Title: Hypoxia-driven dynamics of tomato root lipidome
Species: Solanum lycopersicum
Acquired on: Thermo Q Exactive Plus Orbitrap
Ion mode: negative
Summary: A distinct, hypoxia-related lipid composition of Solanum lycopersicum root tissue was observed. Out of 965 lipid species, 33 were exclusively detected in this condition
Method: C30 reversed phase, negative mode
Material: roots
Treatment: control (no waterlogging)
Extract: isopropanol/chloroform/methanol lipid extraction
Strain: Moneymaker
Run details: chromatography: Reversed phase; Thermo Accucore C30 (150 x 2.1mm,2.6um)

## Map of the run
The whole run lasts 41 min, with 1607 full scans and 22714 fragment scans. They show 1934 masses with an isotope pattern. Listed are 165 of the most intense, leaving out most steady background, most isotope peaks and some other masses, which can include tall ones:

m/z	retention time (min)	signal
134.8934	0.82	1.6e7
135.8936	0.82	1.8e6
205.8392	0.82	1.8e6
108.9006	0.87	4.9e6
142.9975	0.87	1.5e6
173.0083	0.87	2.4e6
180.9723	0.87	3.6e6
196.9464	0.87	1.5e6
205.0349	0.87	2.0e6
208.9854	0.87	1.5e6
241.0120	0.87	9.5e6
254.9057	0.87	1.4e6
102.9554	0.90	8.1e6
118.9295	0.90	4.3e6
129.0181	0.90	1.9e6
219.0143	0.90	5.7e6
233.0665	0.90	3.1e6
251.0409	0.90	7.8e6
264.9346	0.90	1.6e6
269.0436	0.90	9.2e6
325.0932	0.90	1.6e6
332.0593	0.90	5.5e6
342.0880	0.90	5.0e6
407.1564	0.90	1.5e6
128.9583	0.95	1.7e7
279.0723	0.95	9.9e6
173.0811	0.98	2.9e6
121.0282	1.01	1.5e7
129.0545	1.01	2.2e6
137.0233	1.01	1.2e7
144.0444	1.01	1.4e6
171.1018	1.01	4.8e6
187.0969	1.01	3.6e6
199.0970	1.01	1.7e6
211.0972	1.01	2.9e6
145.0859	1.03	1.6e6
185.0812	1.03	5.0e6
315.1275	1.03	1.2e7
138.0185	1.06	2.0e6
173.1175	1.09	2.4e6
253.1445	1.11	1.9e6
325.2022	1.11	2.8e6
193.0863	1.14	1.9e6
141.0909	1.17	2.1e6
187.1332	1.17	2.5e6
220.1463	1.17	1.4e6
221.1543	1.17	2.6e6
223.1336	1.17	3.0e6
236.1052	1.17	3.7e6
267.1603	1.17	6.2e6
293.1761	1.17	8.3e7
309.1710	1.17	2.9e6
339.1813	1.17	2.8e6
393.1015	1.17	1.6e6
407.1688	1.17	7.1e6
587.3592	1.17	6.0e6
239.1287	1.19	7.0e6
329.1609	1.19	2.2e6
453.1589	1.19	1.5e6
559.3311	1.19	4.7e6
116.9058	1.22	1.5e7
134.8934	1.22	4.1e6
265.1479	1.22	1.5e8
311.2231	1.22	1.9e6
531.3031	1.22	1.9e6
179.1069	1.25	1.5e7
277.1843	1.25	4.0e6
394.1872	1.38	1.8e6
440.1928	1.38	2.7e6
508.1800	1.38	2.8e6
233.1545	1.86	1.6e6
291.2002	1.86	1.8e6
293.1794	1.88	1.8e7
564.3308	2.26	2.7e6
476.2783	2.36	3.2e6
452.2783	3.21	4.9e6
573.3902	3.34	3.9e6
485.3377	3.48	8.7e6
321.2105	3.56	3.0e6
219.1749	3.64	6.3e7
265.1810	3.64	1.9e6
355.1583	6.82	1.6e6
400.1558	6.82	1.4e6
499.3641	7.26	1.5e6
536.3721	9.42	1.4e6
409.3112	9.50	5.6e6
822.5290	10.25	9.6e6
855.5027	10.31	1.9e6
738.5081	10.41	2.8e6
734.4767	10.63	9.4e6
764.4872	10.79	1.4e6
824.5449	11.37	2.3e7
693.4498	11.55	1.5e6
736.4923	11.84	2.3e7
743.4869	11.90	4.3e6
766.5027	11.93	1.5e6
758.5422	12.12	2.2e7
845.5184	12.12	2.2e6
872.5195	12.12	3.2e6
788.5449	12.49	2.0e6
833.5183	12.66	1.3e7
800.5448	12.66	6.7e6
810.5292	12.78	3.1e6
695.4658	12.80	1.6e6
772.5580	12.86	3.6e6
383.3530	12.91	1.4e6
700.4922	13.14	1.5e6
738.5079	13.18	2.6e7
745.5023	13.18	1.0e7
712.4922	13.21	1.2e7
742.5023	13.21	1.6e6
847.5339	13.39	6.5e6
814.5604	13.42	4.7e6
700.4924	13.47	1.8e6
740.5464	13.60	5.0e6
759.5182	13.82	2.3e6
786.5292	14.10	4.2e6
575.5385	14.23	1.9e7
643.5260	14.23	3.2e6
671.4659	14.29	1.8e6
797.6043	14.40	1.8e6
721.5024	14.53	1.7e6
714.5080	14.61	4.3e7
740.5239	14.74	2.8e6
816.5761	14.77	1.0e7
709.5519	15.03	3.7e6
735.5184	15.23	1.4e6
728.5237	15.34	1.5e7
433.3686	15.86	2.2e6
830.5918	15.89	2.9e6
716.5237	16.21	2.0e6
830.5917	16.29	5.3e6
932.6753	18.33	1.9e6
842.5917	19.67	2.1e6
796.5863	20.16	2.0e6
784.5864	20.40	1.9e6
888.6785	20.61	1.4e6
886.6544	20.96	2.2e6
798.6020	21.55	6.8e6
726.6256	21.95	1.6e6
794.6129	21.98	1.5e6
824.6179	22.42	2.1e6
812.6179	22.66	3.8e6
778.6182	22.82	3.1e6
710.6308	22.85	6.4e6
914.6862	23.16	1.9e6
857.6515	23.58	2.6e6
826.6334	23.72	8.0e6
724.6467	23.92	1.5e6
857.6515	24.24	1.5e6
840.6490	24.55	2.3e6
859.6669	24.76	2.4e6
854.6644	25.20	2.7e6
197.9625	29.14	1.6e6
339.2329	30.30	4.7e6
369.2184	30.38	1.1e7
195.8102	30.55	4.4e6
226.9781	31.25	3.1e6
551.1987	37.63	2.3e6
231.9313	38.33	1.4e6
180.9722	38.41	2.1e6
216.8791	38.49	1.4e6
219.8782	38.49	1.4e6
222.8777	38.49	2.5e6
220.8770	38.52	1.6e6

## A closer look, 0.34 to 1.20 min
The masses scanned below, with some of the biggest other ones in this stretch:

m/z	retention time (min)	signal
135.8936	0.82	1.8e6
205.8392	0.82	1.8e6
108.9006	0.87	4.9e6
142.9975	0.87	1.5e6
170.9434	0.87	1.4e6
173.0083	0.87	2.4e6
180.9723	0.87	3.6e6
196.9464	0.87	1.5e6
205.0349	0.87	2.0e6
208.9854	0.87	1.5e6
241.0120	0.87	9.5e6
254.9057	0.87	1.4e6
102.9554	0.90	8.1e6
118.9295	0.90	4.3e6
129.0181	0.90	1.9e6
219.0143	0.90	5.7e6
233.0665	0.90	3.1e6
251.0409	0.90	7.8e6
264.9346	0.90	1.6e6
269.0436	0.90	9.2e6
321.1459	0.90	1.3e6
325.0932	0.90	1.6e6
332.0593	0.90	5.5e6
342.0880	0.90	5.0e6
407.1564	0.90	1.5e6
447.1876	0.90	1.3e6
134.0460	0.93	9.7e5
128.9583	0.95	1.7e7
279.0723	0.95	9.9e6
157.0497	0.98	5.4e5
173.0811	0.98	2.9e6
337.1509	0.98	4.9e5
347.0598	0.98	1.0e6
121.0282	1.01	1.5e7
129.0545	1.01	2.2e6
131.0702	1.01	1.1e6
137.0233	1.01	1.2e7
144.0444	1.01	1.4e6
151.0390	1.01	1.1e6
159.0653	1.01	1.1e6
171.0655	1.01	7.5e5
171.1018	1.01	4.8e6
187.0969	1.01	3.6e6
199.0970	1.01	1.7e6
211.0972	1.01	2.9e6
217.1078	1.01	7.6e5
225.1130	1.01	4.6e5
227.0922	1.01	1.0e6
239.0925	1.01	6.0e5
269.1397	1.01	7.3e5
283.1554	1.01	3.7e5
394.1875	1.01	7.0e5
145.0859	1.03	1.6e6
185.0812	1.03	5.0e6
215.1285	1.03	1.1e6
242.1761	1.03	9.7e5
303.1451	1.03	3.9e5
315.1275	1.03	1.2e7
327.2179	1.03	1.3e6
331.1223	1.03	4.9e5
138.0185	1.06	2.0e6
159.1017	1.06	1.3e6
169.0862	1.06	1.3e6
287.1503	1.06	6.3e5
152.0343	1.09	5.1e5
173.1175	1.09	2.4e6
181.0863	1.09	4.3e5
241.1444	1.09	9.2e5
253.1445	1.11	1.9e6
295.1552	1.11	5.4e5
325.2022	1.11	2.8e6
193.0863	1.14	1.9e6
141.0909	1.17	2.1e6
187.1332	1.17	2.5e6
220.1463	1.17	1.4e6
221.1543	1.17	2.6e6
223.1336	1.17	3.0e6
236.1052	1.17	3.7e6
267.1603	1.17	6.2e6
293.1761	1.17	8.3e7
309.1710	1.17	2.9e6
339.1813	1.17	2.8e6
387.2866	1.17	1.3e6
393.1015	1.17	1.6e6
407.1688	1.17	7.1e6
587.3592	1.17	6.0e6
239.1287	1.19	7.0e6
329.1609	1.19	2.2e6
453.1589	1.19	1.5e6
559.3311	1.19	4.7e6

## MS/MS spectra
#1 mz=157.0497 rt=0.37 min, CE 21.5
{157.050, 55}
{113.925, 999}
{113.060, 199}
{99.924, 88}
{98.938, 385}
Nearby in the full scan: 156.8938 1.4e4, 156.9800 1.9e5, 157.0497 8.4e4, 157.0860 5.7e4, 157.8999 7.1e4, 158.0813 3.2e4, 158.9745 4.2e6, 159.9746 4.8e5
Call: Likely inorganic or metal-containing ion. The spectrum may be mixed.

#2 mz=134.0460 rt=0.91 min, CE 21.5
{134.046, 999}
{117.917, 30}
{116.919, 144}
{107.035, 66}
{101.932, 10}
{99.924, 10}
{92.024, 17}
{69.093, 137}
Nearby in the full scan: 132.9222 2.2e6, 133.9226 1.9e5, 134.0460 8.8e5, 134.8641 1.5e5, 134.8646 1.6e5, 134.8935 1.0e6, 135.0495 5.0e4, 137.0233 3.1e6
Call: Tentative composition C4H8NO4-. A better scan would help confirm this.

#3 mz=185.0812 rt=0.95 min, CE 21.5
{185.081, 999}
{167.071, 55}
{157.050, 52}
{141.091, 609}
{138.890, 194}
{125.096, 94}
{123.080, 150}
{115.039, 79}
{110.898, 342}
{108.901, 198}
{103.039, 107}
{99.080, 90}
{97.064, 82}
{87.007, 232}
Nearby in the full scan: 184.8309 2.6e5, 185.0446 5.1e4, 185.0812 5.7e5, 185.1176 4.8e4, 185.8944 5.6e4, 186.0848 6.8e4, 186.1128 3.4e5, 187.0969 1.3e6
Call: Ion C9H13O4-, likely [M-H]- of C9H14O4; structure open.

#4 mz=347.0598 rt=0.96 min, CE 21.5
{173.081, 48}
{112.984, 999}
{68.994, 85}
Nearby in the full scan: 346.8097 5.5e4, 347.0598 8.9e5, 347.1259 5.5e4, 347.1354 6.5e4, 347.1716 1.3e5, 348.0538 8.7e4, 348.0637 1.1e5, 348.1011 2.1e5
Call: Tentative composition C11H14F3O9-. Another ion of the same compound would help confirm this.

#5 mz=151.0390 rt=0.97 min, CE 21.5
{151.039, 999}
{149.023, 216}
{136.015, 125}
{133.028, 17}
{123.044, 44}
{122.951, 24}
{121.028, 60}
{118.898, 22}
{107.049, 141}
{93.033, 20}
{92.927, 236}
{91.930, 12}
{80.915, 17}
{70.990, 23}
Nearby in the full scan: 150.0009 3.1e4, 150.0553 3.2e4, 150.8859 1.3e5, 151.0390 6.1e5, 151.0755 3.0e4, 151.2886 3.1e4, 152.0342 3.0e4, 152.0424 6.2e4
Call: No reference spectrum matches. No formula scored well. Neutral losses: CO to 123.044, CH2O to 121.028, CO2 to 107.049.

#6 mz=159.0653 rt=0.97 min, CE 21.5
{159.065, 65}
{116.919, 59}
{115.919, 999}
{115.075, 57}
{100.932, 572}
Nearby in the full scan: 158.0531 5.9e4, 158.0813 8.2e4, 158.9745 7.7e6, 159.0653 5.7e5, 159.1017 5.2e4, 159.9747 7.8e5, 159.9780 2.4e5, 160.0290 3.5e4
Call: Likely inorganic or metal-containing ion. The spectrum may be mixed.

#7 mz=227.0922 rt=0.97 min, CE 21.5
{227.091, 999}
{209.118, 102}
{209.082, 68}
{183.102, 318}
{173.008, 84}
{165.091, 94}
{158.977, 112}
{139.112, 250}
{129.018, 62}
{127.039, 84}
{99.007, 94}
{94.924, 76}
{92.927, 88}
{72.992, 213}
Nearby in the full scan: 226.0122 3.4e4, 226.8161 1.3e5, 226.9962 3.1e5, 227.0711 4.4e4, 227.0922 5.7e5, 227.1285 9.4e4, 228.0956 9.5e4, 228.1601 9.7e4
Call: Tentative composition C11H15O5-. The call may need more than this one scan. The spectrum may be mixed.

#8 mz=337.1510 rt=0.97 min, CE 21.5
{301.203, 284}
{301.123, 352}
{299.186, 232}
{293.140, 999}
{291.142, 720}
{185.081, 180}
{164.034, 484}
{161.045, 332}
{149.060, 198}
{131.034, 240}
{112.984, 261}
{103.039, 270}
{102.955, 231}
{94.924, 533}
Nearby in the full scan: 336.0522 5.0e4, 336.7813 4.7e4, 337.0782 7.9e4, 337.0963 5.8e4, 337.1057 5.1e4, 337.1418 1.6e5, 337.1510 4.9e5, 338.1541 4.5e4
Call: Tentative composition C14H25O9-. A better scan would help confirm this.

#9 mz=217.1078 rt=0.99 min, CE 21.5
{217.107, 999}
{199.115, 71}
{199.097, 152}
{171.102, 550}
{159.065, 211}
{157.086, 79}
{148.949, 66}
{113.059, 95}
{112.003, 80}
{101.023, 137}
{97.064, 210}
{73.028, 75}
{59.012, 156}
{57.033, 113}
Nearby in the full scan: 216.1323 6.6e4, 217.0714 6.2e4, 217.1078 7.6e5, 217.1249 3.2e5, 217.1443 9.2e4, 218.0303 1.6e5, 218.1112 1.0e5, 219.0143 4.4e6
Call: Tentative composition C10H17O5-. Another ion of the same compound would help confirm this.

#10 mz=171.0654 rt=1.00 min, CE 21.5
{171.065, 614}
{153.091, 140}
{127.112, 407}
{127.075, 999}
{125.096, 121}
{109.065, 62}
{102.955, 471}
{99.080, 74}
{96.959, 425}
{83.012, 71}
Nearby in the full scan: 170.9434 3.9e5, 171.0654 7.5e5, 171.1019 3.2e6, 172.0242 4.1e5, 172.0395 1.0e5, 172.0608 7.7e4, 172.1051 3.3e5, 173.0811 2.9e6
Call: Ion C8H11O4-, likely [M-H]- of C8H12O4; structure open. The spectrum may be mixed.

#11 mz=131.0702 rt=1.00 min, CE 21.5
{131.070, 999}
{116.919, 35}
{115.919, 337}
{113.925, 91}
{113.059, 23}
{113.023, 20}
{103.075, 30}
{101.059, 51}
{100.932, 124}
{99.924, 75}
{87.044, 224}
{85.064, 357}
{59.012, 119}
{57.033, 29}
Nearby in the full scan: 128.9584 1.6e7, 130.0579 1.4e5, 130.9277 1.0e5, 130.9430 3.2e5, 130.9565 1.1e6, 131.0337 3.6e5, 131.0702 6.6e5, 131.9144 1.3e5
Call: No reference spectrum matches. No formula scored well. Neutral losses: CH2O2 to 85.064. The spectrum may be mixed.

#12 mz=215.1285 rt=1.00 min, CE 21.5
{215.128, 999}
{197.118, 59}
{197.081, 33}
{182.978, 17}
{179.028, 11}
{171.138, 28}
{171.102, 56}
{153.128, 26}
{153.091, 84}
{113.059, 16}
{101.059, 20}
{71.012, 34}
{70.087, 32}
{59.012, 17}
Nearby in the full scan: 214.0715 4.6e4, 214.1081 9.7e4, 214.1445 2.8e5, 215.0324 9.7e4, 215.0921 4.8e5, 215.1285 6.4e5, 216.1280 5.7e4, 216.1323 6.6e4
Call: Tentative composition C11H19O4-. The spectrum may be mixed.

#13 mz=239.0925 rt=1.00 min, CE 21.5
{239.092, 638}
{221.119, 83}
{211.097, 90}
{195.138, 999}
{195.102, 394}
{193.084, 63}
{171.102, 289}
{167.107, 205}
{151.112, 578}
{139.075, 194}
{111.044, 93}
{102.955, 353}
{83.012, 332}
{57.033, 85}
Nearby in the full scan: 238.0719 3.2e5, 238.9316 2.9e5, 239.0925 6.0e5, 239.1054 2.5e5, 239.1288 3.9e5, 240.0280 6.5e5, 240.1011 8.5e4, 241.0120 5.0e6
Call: Tentative composition C12H15O5-. The spectrum may be mixed.

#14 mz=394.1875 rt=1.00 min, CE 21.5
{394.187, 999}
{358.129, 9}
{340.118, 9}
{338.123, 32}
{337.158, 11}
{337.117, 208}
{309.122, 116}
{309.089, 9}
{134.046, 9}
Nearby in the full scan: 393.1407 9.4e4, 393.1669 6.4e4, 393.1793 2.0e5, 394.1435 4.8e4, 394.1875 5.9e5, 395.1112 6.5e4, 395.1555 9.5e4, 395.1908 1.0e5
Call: Tentative composition C20H28NO7-. A better scan would help confirm this.
Peaks:
- 394.187 = C20H28NO7- (precursor)
- 338.123 = C16H20NO7-
- 337.117 = C16H19NO7-•
- 309.122 = C15H19NO6-•
- 134.046 = C4H8NO4-

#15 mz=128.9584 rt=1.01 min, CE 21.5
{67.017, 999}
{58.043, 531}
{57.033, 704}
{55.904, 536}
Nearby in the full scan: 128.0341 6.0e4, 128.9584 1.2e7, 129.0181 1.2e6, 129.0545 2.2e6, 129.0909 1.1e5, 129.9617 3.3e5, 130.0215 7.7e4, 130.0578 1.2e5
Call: Likely inorganic or metal-containing ion. A better scan would help confirm this.

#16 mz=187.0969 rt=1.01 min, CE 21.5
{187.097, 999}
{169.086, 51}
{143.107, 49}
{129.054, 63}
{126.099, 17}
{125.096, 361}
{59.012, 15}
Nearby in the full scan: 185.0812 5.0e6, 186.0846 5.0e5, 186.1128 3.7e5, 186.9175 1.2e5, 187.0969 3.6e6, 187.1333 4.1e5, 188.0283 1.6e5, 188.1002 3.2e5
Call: Ion C9H15O4-, likely [M-H]- of C9H16O4; structure open.

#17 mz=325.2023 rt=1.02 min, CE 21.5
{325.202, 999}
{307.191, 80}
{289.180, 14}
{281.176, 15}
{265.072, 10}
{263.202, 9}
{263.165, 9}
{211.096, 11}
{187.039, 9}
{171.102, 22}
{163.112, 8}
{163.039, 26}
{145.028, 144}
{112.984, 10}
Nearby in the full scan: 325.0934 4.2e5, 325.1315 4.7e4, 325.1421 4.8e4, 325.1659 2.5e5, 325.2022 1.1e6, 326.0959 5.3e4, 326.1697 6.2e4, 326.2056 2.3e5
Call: Ion C18H29O5-, likely [M-H]- of C18H30O5; structure open.

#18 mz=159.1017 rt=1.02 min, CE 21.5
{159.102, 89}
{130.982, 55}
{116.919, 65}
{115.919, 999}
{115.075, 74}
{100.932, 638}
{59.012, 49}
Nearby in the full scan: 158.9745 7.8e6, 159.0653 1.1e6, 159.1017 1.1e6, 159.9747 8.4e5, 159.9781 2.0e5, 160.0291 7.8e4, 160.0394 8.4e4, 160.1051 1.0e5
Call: Likely inorganic or metal-containing ion. The spectrum may be mixed.

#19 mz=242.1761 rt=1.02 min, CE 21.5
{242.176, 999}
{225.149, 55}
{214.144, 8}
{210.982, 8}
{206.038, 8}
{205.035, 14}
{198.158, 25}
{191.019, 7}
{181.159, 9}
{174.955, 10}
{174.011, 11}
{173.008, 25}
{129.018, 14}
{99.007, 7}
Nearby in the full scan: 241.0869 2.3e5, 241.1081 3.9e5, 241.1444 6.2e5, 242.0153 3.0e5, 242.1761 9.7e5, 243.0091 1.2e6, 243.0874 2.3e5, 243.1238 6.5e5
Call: Tentative composition C13H24NO3-. A better scan would help confirm this.

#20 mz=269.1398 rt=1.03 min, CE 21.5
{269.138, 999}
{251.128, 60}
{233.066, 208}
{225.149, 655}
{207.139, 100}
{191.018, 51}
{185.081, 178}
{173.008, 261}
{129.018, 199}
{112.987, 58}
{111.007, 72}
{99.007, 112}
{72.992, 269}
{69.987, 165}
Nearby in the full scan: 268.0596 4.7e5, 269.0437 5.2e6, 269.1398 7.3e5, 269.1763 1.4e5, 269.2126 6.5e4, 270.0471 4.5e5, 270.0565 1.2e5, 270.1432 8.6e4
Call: Composition C14H21O5-; not identified further. The spectrum may be mixed.

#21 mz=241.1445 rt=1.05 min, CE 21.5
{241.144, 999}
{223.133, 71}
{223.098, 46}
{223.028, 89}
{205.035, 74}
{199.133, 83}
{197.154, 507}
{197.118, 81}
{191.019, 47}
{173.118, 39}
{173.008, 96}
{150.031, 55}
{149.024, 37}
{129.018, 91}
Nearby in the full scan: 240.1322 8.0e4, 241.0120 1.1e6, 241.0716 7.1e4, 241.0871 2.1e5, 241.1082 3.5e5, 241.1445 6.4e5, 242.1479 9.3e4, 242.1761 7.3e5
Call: Tentative composition C13H21O4-. The spectrum may be mixed.
Peaks:
- 241.144 = C13H21O4- (precursor)
- 223.133 = C13H19O3-
- 199.133 = C11H19O3-
- 197.154 = C12H21O2-
- 197.118 = C11H17O3-
- 173.118 = C9H17O3-

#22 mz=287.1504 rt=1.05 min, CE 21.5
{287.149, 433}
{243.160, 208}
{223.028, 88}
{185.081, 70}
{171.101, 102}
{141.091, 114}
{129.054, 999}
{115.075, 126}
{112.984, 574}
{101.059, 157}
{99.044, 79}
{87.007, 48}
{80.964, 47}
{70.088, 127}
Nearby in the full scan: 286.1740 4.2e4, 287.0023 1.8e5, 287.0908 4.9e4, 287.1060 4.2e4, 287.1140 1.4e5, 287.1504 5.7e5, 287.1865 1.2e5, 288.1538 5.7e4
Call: Tentative composition C14H23O6-. Another ion of the same compound would help confirm this.

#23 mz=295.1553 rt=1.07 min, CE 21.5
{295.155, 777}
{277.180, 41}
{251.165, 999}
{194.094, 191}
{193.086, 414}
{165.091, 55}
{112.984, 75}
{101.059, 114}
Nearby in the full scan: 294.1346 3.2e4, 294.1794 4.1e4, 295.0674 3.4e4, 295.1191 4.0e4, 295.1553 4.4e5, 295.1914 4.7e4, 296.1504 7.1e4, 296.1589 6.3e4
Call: Ion C16H23O5-, likely [M-H]- of C16H24O5; structure open.
Ranked candidates for C16H24O5 [M-H]-:
- CC(C)C1OC(=O)C2C1C1CCC2(OC(=O)C(C)(C)C)O1: 0.07
- CC(C)CCC(=O)C1(O)CC(=O)C(C(=O)CC(C)C)=C1O: 0.05
- CC1=C(O)C(O)(CC(C)C)C(=O)C(C(=O)CC(C)C)=C1O (in silico): 0.04
- CC(C)CCC1=C(O)C(O)C(=O)C(C(=O)CC(C)C)=C1O: 0.03
- not listed: 0.81
Peaks:
- 295.155 = C16H23O5- (precursor)
- 251.165 = C15H23O3-
- 194.094 = C11H14O3-•
- 193.086 = C11H13O3-
- 165.091 = C10H13O2-

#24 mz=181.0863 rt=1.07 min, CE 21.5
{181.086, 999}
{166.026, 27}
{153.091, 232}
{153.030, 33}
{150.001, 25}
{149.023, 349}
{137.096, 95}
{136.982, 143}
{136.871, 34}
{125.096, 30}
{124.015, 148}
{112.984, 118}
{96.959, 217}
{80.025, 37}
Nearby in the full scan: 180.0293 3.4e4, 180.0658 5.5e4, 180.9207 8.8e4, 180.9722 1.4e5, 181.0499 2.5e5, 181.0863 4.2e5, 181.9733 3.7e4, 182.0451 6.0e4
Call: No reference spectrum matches. No formula scored well. Neutral losses: CO to 153.091. The spectrum may be mixed.

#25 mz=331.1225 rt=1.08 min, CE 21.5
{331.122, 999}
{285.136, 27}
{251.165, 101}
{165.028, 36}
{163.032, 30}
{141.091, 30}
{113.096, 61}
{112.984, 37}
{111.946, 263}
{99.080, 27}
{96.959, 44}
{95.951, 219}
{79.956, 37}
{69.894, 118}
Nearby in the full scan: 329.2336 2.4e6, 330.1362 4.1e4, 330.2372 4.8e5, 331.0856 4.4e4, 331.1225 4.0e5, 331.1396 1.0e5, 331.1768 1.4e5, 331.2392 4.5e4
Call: Composition C15H23O6S-; not identified further. The spectrum may be mixed.

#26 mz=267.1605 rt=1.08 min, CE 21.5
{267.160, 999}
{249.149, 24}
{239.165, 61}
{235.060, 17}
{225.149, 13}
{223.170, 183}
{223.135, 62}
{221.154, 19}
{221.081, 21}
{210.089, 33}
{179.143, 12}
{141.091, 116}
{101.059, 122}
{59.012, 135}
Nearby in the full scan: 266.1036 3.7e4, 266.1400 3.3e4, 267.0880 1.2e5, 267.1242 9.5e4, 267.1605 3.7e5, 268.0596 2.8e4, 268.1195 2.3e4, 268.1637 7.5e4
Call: Composition C15H23O4-; not identified further.

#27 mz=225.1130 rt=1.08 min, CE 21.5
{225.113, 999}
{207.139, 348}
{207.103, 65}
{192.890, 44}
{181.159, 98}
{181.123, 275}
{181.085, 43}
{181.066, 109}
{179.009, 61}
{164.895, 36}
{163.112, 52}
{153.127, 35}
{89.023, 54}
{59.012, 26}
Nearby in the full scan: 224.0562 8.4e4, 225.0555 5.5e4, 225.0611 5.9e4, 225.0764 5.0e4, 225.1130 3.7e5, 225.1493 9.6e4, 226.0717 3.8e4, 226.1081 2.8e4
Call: Tentative composition C12H17O4-.

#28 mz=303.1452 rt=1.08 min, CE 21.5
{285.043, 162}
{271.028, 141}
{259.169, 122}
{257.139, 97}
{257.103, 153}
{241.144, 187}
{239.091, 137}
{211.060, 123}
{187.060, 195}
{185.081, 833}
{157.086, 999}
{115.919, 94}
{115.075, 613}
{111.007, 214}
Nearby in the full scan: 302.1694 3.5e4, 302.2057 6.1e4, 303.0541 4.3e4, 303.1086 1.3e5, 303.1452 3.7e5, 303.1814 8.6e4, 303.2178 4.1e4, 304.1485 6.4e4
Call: Tentative composition C14H23O7-. Another ion of the same compound would help confirm this.

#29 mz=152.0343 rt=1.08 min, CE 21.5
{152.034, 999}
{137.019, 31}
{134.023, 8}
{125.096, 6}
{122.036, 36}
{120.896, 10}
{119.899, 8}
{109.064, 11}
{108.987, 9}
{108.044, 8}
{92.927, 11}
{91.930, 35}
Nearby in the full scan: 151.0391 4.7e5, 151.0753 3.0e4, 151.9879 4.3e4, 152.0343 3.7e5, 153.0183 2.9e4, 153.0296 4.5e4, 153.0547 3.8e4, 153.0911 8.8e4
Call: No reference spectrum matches. No formula scored well. Neutral losses: H2O to 134.023, CO2 to 108.044.

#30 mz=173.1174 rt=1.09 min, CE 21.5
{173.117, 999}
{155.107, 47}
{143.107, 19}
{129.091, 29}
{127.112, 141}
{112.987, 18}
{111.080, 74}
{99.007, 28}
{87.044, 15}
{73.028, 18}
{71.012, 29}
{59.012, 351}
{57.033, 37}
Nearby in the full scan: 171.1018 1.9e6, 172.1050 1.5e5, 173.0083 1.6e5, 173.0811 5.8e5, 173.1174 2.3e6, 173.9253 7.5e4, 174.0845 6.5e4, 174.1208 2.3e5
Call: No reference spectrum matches. No formula scored well. Neutral losses: H2O to 155.107, CH2O2 to 127.112.

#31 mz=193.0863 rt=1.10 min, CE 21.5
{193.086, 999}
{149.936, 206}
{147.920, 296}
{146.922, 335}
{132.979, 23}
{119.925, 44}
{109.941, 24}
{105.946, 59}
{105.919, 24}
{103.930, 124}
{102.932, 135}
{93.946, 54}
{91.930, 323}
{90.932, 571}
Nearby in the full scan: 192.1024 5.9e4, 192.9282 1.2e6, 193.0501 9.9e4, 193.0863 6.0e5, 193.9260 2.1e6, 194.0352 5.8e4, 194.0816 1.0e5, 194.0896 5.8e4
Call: Likely inorganic or metal-containing ion. The spectrum may be mixed.

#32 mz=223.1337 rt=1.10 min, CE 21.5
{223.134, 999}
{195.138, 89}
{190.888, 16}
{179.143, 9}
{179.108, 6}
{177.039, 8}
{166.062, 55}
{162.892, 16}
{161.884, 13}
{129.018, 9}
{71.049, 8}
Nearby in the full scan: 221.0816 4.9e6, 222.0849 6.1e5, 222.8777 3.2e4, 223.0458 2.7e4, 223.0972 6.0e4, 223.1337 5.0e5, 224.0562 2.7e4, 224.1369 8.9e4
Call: Composition C13H19O3-; not identified further. A better scan would help confirm this.

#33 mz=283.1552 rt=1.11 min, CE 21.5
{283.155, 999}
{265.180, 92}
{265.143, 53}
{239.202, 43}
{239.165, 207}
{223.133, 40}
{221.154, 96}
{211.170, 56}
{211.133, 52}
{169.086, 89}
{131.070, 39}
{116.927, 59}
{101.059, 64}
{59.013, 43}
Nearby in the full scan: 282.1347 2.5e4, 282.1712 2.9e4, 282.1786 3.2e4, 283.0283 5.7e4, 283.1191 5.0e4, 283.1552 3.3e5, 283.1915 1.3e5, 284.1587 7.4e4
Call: Composition C15H23O5-; not identified further.

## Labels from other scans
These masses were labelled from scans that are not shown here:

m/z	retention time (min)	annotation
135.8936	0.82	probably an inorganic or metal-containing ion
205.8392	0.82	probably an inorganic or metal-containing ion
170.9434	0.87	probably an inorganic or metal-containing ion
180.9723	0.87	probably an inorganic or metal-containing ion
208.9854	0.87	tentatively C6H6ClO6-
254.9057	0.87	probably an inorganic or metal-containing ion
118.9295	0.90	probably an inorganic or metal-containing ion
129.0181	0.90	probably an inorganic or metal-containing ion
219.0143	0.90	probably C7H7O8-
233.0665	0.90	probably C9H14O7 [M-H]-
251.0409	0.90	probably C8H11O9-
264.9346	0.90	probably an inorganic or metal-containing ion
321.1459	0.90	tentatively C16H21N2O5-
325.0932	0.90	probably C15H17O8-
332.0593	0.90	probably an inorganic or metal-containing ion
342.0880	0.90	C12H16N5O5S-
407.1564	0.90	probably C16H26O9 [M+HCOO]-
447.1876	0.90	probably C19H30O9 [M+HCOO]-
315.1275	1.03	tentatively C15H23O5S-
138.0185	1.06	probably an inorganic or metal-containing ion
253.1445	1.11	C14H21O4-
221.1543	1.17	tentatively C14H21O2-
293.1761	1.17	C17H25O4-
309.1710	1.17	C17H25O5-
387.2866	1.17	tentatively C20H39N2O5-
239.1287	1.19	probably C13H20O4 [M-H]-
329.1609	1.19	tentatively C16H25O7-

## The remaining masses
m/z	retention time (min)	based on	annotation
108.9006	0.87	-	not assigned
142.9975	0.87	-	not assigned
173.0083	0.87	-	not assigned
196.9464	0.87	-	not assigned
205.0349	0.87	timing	probably [M-H]- of the molecule that gives 251.0409 (C7H10O7)
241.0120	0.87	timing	probably [M+Cl]- of the molecule that gives 251.0409 (C7H10O7)
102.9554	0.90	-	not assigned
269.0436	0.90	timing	probably [M+Cl]- of the molecule that gives 233.0665 (C9H14O7)
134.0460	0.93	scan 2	tentatively C4H8NO4-
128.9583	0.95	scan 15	probably an inorganic or metal-containing ion
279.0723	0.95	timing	probably [M+HCOO]- of the molecule that gives 233.0665 (C9H14O7)
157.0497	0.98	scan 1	probably an inorganic or metal-containing ion
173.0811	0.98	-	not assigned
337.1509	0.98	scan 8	tentatively C14H25O9-
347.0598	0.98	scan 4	tentatively C11H14F3O9-
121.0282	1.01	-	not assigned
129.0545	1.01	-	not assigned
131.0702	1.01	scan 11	not assigned
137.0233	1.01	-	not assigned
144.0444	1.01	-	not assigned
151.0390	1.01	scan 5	not assigned
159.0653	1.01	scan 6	probably an inorganic or metal-containing ion
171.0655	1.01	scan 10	probably C8H12O4 [M-H]- (the spectrum may be mixed)
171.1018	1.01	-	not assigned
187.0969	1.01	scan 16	probably C9H16O4 [M-H]-
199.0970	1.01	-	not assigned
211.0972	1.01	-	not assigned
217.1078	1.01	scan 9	tentatively C10H17O5-
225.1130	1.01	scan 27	tentatively C12H17O4-
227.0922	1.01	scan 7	tentatively C11H15O5- (the spectrum may be mixed)
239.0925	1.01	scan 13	tentatively C12H15O5- (the spectrum may be mixed)
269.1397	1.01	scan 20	probably C14H21O5- (the spectrum may be mixed)
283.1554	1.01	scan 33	probably C15H23O5-
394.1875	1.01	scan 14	tentatively C20H28NO7-
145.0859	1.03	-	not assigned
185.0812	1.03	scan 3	probably C9H14O4 [M-H]-
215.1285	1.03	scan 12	tentatively C11H19O4- (the spectrum may be mixed)
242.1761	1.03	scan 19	tentatively C13H24NO3-
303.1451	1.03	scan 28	tentatively C14H23O7-
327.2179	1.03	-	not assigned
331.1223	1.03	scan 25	probably C15H23O6S- (the spectrum may be mixed)
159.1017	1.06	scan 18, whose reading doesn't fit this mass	not assigned
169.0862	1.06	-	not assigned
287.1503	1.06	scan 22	tentatively C14H23O6-
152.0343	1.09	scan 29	not assigned
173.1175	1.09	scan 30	not assigned
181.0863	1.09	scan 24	not assigned
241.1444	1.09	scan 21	tentatively C13H21O4- (the spectrum may be mixed)
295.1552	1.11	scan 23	probably C16H24O5 [M-H]-
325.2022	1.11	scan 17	probably C18H30O5 [M-H]-
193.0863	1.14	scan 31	probably an inorganic or metal-containing ion
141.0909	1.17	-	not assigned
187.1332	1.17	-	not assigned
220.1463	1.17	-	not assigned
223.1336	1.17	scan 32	probably C13H19O3-
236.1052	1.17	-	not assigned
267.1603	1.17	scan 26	probably C15H23O4-
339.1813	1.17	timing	probably [M+HCOO]- of the molecule that gives 293.1761 (C17H26O4)
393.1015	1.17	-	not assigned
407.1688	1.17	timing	probably [M+CF3COO]- of the molecule that gives 293.1761 (C17H26O4)
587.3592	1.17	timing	probably [2M-H]- of the molecule that gives 293.1761 (C17H26O4)
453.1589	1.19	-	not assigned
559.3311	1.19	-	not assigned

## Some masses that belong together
- At 0.90 min, 3 masses probably come from one molecule, C9H14O7: 233.0665 [M-H]-, 279.0723 [M+HCOO]- and 269.0436 [M+Cl]-.
- At 0.90 min, 3 masses probably come from one molecule, C7H10O7: 251.0409 [M+HCOO]-, 205.0349 [M-H]- and 241.0120 [M+Cl]-.
- At 1.17 min, 4 masses probably come from one molecule, C17H26O4: 293.1761 [M-H]-, 339.1813 [M+HCOO]-, 407.1688 [M+CF3COO]- and 587.3592 [2M-H]-.